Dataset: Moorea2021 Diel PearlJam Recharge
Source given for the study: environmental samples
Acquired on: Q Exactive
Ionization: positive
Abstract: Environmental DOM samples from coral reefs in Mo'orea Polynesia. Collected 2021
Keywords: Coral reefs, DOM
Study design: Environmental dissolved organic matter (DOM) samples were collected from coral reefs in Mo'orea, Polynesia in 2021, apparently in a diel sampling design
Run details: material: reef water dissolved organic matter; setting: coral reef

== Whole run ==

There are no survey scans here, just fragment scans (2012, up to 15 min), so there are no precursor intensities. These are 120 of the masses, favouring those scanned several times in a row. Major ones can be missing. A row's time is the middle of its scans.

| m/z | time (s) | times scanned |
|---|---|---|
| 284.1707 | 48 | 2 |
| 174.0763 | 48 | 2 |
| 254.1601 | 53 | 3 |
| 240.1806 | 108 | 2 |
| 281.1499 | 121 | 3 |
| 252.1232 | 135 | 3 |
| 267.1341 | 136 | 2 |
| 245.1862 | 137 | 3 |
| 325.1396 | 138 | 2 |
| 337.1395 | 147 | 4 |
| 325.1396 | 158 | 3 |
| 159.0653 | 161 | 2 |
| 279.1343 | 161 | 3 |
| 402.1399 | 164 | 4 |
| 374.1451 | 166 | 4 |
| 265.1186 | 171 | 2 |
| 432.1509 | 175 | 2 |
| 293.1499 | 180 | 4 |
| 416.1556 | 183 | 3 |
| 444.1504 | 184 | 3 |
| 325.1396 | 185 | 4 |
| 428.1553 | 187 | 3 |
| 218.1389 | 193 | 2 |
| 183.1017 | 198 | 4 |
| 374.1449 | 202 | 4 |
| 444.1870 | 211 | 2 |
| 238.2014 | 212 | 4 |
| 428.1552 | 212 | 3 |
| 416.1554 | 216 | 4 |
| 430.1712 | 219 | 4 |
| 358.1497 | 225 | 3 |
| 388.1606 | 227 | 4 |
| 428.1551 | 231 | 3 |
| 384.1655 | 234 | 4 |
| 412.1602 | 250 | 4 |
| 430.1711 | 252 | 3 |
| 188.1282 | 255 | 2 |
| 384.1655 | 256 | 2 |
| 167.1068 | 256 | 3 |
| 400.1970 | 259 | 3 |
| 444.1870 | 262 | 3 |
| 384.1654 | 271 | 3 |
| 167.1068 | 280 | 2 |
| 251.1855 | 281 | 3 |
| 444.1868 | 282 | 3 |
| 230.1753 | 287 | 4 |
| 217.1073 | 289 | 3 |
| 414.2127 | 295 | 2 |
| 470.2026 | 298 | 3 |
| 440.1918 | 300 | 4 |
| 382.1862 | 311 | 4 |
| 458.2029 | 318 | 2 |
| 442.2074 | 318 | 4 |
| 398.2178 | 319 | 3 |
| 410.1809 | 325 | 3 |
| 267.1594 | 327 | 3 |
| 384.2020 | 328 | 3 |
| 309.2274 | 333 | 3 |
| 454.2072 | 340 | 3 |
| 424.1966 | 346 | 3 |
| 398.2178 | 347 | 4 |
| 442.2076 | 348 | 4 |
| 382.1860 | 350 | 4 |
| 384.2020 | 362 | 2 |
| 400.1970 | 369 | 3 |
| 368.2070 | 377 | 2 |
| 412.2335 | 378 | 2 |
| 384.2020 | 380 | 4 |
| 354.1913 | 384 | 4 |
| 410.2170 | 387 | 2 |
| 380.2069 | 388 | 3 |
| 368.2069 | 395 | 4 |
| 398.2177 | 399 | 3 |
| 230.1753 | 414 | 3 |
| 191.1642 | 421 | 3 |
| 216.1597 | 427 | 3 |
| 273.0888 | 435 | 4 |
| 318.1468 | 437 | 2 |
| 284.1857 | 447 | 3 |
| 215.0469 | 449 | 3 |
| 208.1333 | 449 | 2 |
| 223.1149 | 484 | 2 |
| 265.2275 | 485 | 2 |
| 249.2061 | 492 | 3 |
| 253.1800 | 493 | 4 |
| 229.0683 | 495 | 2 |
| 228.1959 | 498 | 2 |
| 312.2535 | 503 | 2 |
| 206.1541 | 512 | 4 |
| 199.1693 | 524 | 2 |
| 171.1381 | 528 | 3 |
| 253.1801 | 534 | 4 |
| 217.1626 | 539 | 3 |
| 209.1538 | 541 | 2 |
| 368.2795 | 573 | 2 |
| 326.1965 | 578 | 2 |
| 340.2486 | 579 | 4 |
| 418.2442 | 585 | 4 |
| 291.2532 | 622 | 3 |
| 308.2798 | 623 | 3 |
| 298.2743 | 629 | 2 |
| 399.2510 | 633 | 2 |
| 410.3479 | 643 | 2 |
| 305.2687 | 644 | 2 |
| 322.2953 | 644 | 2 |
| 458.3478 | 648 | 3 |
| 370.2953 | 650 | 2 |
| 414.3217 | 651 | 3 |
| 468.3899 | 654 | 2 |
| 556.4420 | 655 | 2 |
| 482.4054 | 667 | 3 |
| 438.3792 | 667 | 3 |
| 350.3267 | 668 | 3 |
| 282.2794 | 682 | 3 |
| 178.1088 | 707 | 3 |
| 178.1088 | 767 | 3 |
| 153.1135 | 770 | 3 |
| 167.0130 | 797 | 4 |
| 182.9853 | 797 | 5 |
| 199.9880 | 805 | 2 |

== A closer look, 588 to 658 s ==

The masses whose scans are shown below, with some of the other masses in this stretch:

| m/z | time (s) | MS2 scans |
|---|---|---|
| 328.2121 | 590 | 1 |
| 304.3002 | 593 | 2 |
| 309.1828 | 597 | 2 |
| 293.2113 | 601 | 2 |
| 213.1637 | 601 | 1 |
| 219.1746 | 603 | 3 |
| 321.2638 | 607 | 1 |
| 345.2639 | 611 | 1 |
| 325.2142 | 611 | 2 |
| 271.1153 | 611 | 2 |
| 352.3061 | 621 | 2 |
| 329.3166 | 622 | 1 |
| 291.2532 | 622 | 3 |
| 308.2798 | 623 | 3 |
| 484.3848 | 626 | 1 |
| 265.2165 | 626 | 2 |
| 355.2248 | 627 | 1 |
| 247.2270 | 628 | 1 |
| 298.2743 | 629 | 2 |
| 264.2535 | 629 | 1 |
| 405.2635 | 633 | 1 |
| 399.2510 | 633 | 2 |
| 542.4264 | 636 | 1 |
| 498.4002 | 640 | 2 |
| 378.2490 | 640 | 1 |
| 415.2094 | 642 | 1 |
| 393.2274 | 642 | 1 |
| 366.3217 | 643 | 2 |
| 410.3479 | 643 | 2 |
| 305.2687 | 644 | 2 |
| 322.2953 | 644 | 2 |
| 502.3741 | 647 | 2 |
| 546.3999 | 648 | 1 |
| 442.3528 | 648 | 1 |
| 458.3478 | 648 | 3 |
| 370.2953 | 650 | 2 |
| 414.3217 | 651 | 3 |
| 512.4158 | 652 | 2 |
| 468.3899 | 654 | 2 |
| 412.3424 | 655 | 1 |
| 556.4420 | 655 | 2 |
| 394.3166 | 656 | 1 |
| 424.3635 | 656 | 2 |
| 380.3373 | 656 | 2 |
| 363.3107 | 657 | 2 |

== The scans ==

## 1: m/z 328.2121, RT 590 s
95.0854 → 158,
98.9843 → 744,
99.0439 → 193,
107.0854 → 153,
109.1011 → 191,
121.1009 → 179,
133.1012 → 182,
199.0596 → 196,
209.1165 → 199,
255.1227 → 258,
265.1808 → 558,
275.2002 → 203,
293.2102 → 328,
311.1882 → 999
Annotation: C17H30NO5+; most likely C17H26O5 as [M+NH4]+. No structure assigned. This scan alone may not settle the call. (p = 0.88).
Assigned peaks: 95.0854: C7H11+; 99.0439: C5H7O2+; 107.0854: C8H11+; 109.1011: C8H13+; 121.1009: C9H13+; 133.1012: C10H13+ loss of C7H17NO5; 199.0596: C9H11O5+ loss of C8H19N; 209.1165: C12H17O3+ loss of C5H13NO2; 255.1227: C13H19O5+ loss of C4H11N; 265.1808: C16H25O3+ loss of CH5NO2

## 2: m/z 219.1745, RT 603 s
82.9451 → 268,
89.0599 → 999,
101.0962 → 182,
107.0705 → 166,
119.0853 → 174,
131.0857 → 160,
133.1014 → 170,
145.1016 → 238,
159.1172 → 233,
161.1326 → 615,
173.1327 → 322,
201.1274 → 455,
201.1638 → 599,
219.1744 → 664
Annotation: Composition C15H23O+; not identified further. (p = 1.00).
Assigned peaks: 101.0962: C6H13O+ loss of C9H10; 119.0853: C9H11+ loss of C6H12O; 131.0857: C10H11+ loss of C5H12O; 133.1014: C10H13+ loss of C5H10O; 145.1016: C11H13+ loss of C4H10O; 159.1172: C12H15+ loss of C3H8O; 161.1326: C12H17+ loss of C3H6O; 173.1327: C13H17+ loss of C2H6O; 201.1638: C15H21+ loss of H2O; 219.1744: C15H23O+ (precursor)

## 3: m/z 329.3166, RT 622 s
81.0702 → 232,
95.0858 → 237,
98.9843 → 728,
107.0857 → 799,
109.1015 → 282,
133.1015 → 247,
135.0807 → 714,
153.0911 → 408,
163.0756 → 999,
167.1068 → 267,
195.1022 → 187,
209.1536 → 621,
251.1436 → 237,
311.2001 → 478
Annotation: Tentative composition C19H41N2O2+. The call may need more than this one scan.

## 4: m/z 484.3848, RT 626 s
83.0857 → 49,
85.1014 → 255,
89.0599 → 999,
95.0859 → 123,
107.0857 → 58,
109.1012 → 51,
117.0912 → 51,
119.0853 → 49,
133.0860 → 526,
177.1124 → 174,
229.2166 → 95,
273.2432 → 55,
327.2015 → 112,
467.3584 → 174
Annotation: C24H54NO8+; most likely C24H50O8 as [M+NH4]+. No structure assigned. (p = 0.97). Likely class: Organooxygen compounds.
Structure candidates for C24H50O8 [M+NH4]+, most likely first: CCCCCCCCCCOCCOCCOCCOCCOCCOCCOCCO (0.50); something else (0.50)
Assigned peaks: 83.0857: C6H11+; 85.1014: C6H13+; 89.0599: C4H9O2+; 95.0859: C7H11+; 107.0857: C8H11+; 109.1012: C8H13+; 117.0912: C6H13O2+; 119.0853: C9H11+; 133.0860: C6H13O3+; 177.1124: C8H17O4+; 229.2166: C14H29O2+; 327.2015: C14H31O8+ loss of C10H23N; 467.3584: C24H51O8+ loss of NH3

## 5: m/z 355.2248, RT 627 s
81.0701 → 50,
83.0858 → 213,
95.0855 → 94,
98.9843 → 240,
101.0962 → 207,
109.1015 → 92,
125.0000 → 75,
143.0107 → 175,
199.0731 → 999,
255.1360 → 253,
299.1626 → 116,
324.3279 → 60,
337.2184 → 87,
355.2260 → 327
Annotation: C16H36O6P+; most likely C16H35O6P as [M+H]+. No structure assigned. (p = 0.97). Likely class: Organic phosphoric acids and derivatives.
Structure candidates for C16H35O6P [M+H]+, most likely first: CCCCOCCOP(=O)(OCCCC)OCCOCCCC (in silico) (0.22); something else (0.78)
Assigned peaks: 81.0701: C6H9+; 83.0858: C6H11+; 95.0855: C7H11+; 98.9843: H4O4P+; 101.0962: C6H13O+; 109.1015: C8H13+; 125.0000: C2H6O4P+; 143.0107: C2H8O5P+; 199.0731: C6H16O5P+ loss of C10H20O; 255.1360: C10H24O5P+ loss of C6H12O; 299.1626: C12H28O6P+ loss of C4H8; 355.2260: C16H36O6P+ (precursor)

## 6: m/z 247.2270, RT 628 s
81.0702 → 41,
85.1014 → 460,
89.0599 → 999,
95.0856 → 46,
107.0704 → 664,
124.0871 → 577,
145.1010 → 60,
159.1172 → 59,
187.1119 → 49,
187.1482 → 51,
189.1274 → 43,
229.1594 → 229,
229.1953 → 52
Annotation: C14H31O3+; most likely C14H30O3 as [M+H]+. No structure assigned. (p = 0.97).
Structure candidates for C14H30O3 [M+H]+, most likely first: 2-(2-decoxyethoxy)ethanol, CCCCCCCCCCOCCOCCO (0.37); something else (0.63)
Assigned peaks: 81.0702: C6H9+; 85.1014: C6H13+ loss of C8H18O3; 95.0856: C7H11+; 107.0704: C4H11O3+ loss of C10H20

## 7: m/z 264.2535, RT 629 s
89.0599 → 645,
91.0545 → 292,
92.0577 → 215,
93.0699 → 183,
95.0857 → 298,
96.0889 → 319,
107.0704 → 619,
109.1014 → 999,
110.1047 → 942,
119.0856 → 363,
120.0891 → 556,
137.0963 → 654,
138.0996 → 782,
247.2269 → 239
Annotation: Elutes with scan 6, and the two masses fit one molecule, C14H30O3, as [M+H]+ there and [M+NH4]+ here. That would make the ion C14H34NO3+.

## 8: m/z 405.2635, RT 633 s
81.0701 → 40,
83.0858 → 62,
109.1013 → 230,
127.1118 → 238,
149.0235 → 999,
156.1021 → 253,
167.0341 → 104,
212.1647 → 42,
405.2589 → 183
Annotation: C24H37O5+; most likely C24H36O5 as [M+H]+. No structure assigned. (p = 0.94).
Structure candidates for C24H36O5 [M+H]+, most likely first: 2-O-octanoyl 1-O-octyl benzene-1,2-dicarboxylate, CCCCCCCCOC(=O)c1ccccc1C(=O)OC(=O)CCCCCCC (0.07); CCCCC(CC)COC(=O)c1ccccc1C(=O)OCC(CC)CCC(C)=O (in silico) (0.05); CCCCCCCCOC(=O)c1ccccc1C(=O)OCCCCCCCC=O (in silico) (0.03); something else (0.85)
Assigned peaks: 81.0701: C6H9+; 83.0858: C6H11+; 109.1013: C8H13+; 127.1118: C8H15O+; 149.0235: C8H5O3+; 167.0341: C8H7O4+

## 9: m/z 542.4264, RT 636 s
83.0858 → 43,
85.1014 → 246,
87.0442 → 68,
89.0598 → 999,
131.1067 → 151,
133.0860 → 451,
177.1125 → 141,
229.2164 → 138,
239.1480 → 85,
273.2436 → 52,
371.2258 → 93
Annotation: C27H60NO9+; most likely C27H56O9 as [M+NH4]+. No structure assigned. (p = 0.97). Likely class: Organooxygen compounds.
Assigned peaks: 83.0858: C6H11+; 85.1014: C6H13+; 87.0442: C4H7O2+; 89.0598: C4H9O2+; 131.1067: C7H15O2+; 133.0860: C6H13O3+; 177.1125: C8H17O4+; 229.2164: C14H29O2+; 273.2436: C16H33O3+

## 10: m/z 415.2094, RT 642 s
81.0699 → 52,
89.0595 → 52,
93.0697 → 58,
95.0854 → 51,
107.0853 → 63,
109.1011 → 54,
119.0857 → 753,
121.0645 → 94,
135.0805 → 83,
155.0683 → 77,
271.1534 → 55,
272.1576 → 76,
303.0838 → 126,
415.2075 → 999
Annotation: C22H32NaO6+; most likely C22H32O6 as [M+Na]+. No structure assigned. (p = 0.92).
Assigned peaks: 81.0699: C6H9+; 93.0697: C7H9+; 95.0854: C7H11+; 107.0853: C8H11+; 109.1011: C8H13+; 119.0857: C9H11+; 121.0645: C8H9O+; 135.0805: C9H11O+; 155.0683: C6H12NaO3+; 271.1534: C14H23O5+ loss of C8H9NaO; 303.0838: C14H16NaO6+ loss of C8H16; 415.2075: C22H32NaO6+ (precursor)

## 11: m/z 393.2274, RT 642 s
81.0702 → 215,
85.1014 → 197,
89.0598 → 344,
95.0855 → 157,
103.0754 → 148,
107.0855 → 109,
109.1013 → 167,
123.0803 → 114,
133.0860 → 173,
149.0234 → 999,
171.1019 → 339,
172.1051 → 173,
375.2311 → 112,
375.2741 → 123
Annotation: Elutes with scan 10, and the two masses fit one molecule, C22H32O6, as [M+Na]+ there and [M+H]+ here. The ion is then C22H33O6+.
Assigned peaks: 81.0702: C6H9+; 85.1014: C6H13+; 95.0855: C7H11+; 103.0754: C5H11O2+; 107.0855: C8H11+; 109.1013: C8H13+; 123.0803: C8H11O+; 149.0234: C8H5O3+; 171.1019: C9H15O3+

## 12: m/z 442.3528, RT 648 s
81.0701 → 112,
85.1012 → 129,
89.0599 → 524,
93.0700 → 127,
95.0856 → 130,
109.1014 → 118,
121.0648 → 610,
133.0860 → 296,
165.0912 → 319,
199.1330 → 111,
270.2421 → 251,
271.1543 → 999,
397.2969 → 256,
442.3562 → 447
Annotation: Composition C25H48NO5+; not identified further. (p = 0.99).
Assigned peaks: 81.0701: C6H9+; 85.1012: C6H13+; 93.0700: C7H9+; 95.0856: C7H11+; 109.1014: C8H13+; 121.0648: C8H9O+; 165.0912: C10H13O2+; 199.1330: C11H19O3+; 270.2421: C16H32NO2+ loss of C9H16O3; 271.1543: C14H23O5+ loss of C11H25N; 442.3562: C25H48NO5+ (precursor)

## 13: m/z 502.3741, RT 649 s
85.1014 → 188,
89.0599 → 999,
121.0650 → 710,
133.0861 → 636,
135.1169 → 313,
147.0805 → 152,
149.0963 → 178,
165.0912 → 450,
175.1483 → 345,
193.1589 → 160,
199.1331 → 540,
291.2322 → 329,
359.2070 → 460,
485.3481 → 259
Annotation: Composition C27H52NO7+; not identified further. (p = 1.00). Likely class: Benzene and substituted derivatives.
Assigned peaks: 85.1014: C6H13+; 121.0650: C8H9O+; 135.1169: C10H15+; 147.0805: C10H11O+; 149.0963: C10H13O+; 165.0912: C10H13O2+; 175.1483: C13H19+; 193.1589: C13H21O+; 199.1331: C11H19O3+; 359.2070: C18H31O7+ loss of C9H21N; 485.3481: C27H49O7+ loss of NH3

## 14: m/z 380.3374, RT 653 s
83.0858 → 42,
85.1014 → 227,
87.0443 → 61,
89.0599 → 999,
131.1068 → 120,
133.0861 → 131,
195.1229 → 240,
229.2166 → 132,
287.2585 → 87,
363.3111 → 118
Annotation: [M+NH4]+ of C20H42O5: 3,6,9,12-Tetraoxatetracosan-1-ol, CCCCCCCCCCCCOCCOCCOCCOCCO, or an isomer much like it. (p = 0.92). Likely class: Organooxygen compounds.
Structure candidates for C20H42O5 [M+NH4]+, most likely first: 3,6,9,12-Tetraoxatetracosan-1-ol, CCCCCCCCCCCCOCCOCCOCCOCCO (0.33); CCCCCCCCCCOCCOCCOCC(C)OCC(C)O (in silico) (0.07); something else (0.60)
Assigned peaks: 83.0858: C6H11+; 85.1014: C6H13+; 87.0443: C4H7O2+; 131.1068: C7H15O2+; 195.1229: C8H19O5+ loss of C12H27N; 287.2585: C17H35O3+; 363.3111: C20H43O5+ loss of NH3

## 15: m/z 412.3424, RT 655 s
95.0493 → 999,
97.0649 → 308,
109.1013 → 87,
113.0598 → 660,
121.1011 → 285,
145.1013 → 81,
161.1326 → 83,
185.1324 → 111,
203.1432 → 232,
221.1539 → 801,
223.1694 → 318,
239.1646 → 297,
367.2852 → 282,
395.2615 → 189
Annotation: Composition C24H46NO4+; not identified further. (p = 0.92).
Assigned peaks: 95.0493: C6H7O+; 97.0649: C6H9O+; 109.1013: C8H13+; 113.0598: C6H9O2+; 121.1011: C9H13+; 145.1013: C11H13+; 161.1326: C12H17+; 185.1324: C14H17+; 203.1432: C14H19O+; 221.1539: C14H21O2+; 223.1694: C14H23O2+ loss of C10H23NO2; 239.1646: C14H23O3+ loss of C10H23NO; 367.2852: C22H39O4+ loss of C2H7N

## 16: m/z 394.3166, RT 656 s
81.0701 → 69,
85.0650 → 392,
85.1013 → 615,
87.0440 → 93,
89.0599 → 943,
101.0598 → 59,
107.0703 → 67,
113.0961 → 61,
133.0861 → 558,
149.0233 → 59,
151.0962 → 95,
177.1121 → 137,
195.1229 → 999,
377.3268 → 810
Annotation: C20H44NO6+; most likely C20H40O6 as [M+NH4]+. No structure assigned. (p = 0.96).
Assigned peaks: 81.0701: C6H9+; 85.0650: C5H9O+; 85.1013: C6H13+; 87.0440: C4H7O2+; 89.0599: C4H9O2+; 101.0598: C5H9O2+; 107.0703: C4H11O3+; 113.0961: C7H13O+; 133.0861: C6H13O3+; 151.0962: C6H15O4+; 177.1121: C8H17O4+; 195.1229: C8H19O5+ loss of C12H25NO

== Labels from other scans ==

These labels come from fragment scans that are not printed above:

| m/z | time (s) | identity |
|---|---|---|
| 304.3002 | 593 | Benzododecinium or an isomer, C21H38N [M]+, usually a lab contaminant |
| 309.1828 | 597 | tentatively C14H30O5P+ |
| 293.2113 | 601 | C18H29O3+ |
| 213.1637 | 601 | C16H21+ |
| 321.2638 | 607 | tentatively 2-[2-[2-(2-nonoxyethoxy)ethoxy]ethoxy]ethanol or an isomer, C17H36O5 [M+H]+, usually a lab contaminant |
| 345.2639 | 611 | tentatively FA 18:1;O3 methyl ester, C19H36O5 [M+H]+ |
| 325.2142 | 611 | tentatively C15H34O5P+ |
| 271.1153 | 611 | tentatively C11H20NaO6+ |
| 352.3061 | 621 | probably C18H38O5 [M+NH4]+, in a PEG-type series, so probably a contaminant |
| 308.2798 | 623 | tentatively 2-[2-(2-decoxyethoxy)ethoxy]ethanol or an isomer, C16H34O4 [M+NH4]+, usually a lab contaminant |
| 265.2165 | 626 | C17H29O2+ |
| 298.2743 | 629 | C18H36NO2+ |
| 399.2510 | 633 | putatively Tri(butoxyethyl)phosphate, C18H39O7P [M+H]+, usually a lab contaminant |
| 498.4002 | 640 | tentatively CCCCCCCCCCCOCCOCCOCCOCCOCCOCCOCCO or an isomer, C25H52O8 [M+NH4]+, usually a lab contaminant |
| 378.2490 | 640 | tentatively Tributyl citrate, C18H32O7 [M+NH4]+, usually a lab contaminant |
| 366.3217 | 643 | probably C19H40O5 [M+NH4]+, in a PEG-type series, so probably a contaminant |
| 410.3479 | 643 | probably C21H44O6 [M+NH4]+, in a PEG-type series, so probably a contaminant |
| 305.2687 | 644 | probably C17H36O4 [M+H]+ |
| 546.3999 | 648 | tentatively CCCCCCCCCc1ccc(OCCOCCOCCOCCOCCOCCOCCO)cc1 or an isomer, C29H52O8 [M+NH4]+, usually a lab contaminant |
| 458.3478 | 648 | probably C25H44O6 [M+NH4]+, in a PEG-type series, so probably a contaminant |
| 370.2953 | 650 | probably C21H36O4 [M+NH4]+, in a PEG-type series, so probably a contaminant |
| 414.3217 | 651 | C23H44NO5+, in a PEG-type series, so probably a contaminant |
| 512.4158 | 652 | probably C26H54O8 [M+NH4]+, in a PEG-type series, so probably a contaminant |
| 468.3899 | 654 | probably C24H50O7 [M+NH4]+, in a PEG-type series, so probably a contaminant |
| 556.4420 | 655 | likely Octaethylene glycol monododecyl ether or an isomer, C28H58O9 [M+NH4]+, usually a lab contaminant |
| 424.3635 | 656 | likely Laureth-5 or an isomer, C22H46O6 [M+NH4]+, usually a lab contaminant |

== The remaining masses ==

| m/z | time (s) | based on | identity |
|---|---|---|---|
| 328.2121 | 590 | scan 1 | probably C17H26O5 [M+NH4]+ |
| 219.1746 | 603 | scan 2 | C15H23O+ |
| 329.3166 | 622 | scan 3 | tentatively C19H41N2O2+ |
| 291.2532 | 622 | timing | probably [M+H]+ of the molecule that gives 308.2798 (tentatively 2-[2-(2-decoxyethoxy)ethoxy]ethanol or an isomer), usually a lab contaminant |
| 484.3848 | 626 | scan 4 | probably C24H50O8 [M+NH4]+, in a PEG-type series, so probably a contaminant |
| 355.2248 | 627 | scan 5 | probably C16H35O6P [M+H]+ |
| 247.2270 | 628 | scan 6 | probably C14H30O3 [M+H]+ |
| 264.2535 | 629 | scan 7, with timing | probably [M+NH4]+ of the molecule that gives 247.2270 (C14H30O3) |
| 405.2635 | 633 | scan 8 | probably C24H36O5 [M+H]+ |
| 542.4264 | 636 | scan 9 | probably C27H56O9 [M+NH4]+, in a PEG-type series, so probably a contaminant |
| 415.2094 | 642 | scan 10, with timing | probably [M+Na]+ of the molecule that gives 393.2274 (C22H32O6) |
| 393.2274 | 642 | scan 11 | probably C22H32O6 [M+H]+ |
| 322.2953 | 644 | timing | probably [M+NH4]+ of the molecule that gives 305.2687 (C17H36O4) |
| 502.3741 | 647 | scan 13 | C27H52NO7+, in a PEG-type series, so probably a contaminant |
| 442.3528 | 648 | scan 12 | C25H48NO5+ |
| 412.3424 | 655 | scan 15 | C24H46NO4+ |
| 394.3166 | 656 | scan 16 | probably C20H40O6 [M+NH4]+ |
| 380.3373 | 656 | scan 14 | 3,6,9,12-Tetraoxatetracosan-1-ol or an isomer, C20H42O5 [M+NH4]+, usually a lab contaminant |
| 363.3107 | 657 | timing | probably [M+H]+ of the molecule that gives 380.3373 (3,6,9,12-Tetraoxatetracosan-1-ol or an isomer), usually a lab contaminant |

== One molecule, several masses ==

- At 623 s, 2 masses probably come from one molecule, tentatively 2-[2-(2-decoxyethoxy)ethoxy]ethanol or an isomer (C16H34O4), usually a lab contaminant: 308.2798 [M+NH4]+ and 291.2532 [M+H]+.
- At 628 s, 2 masses probably come from one molecule, C14H30O3: 247.2270 [M+H]+ and 264.2535 [M+NH4]+.
- At 642 s, 2 masses probably come from one molecule, C22H32O6: 393.2274 [M+H]+ and 415.2094 [M+Na]+.
- At 644 s, 2 masses probably come from one molecule, C17H36O4: 305.2687 [M+H]+ and 322.2953 [M+NH4]+.
- At 656 s, 2 masses probably come from one molecule, 3,6,9,12-Tetraoxatetracosan-1-ol or an isomer (C20H42O5), usually a lab contaminant: 380.3373 [M+NH4]+ and 363.3107 [M+H]+.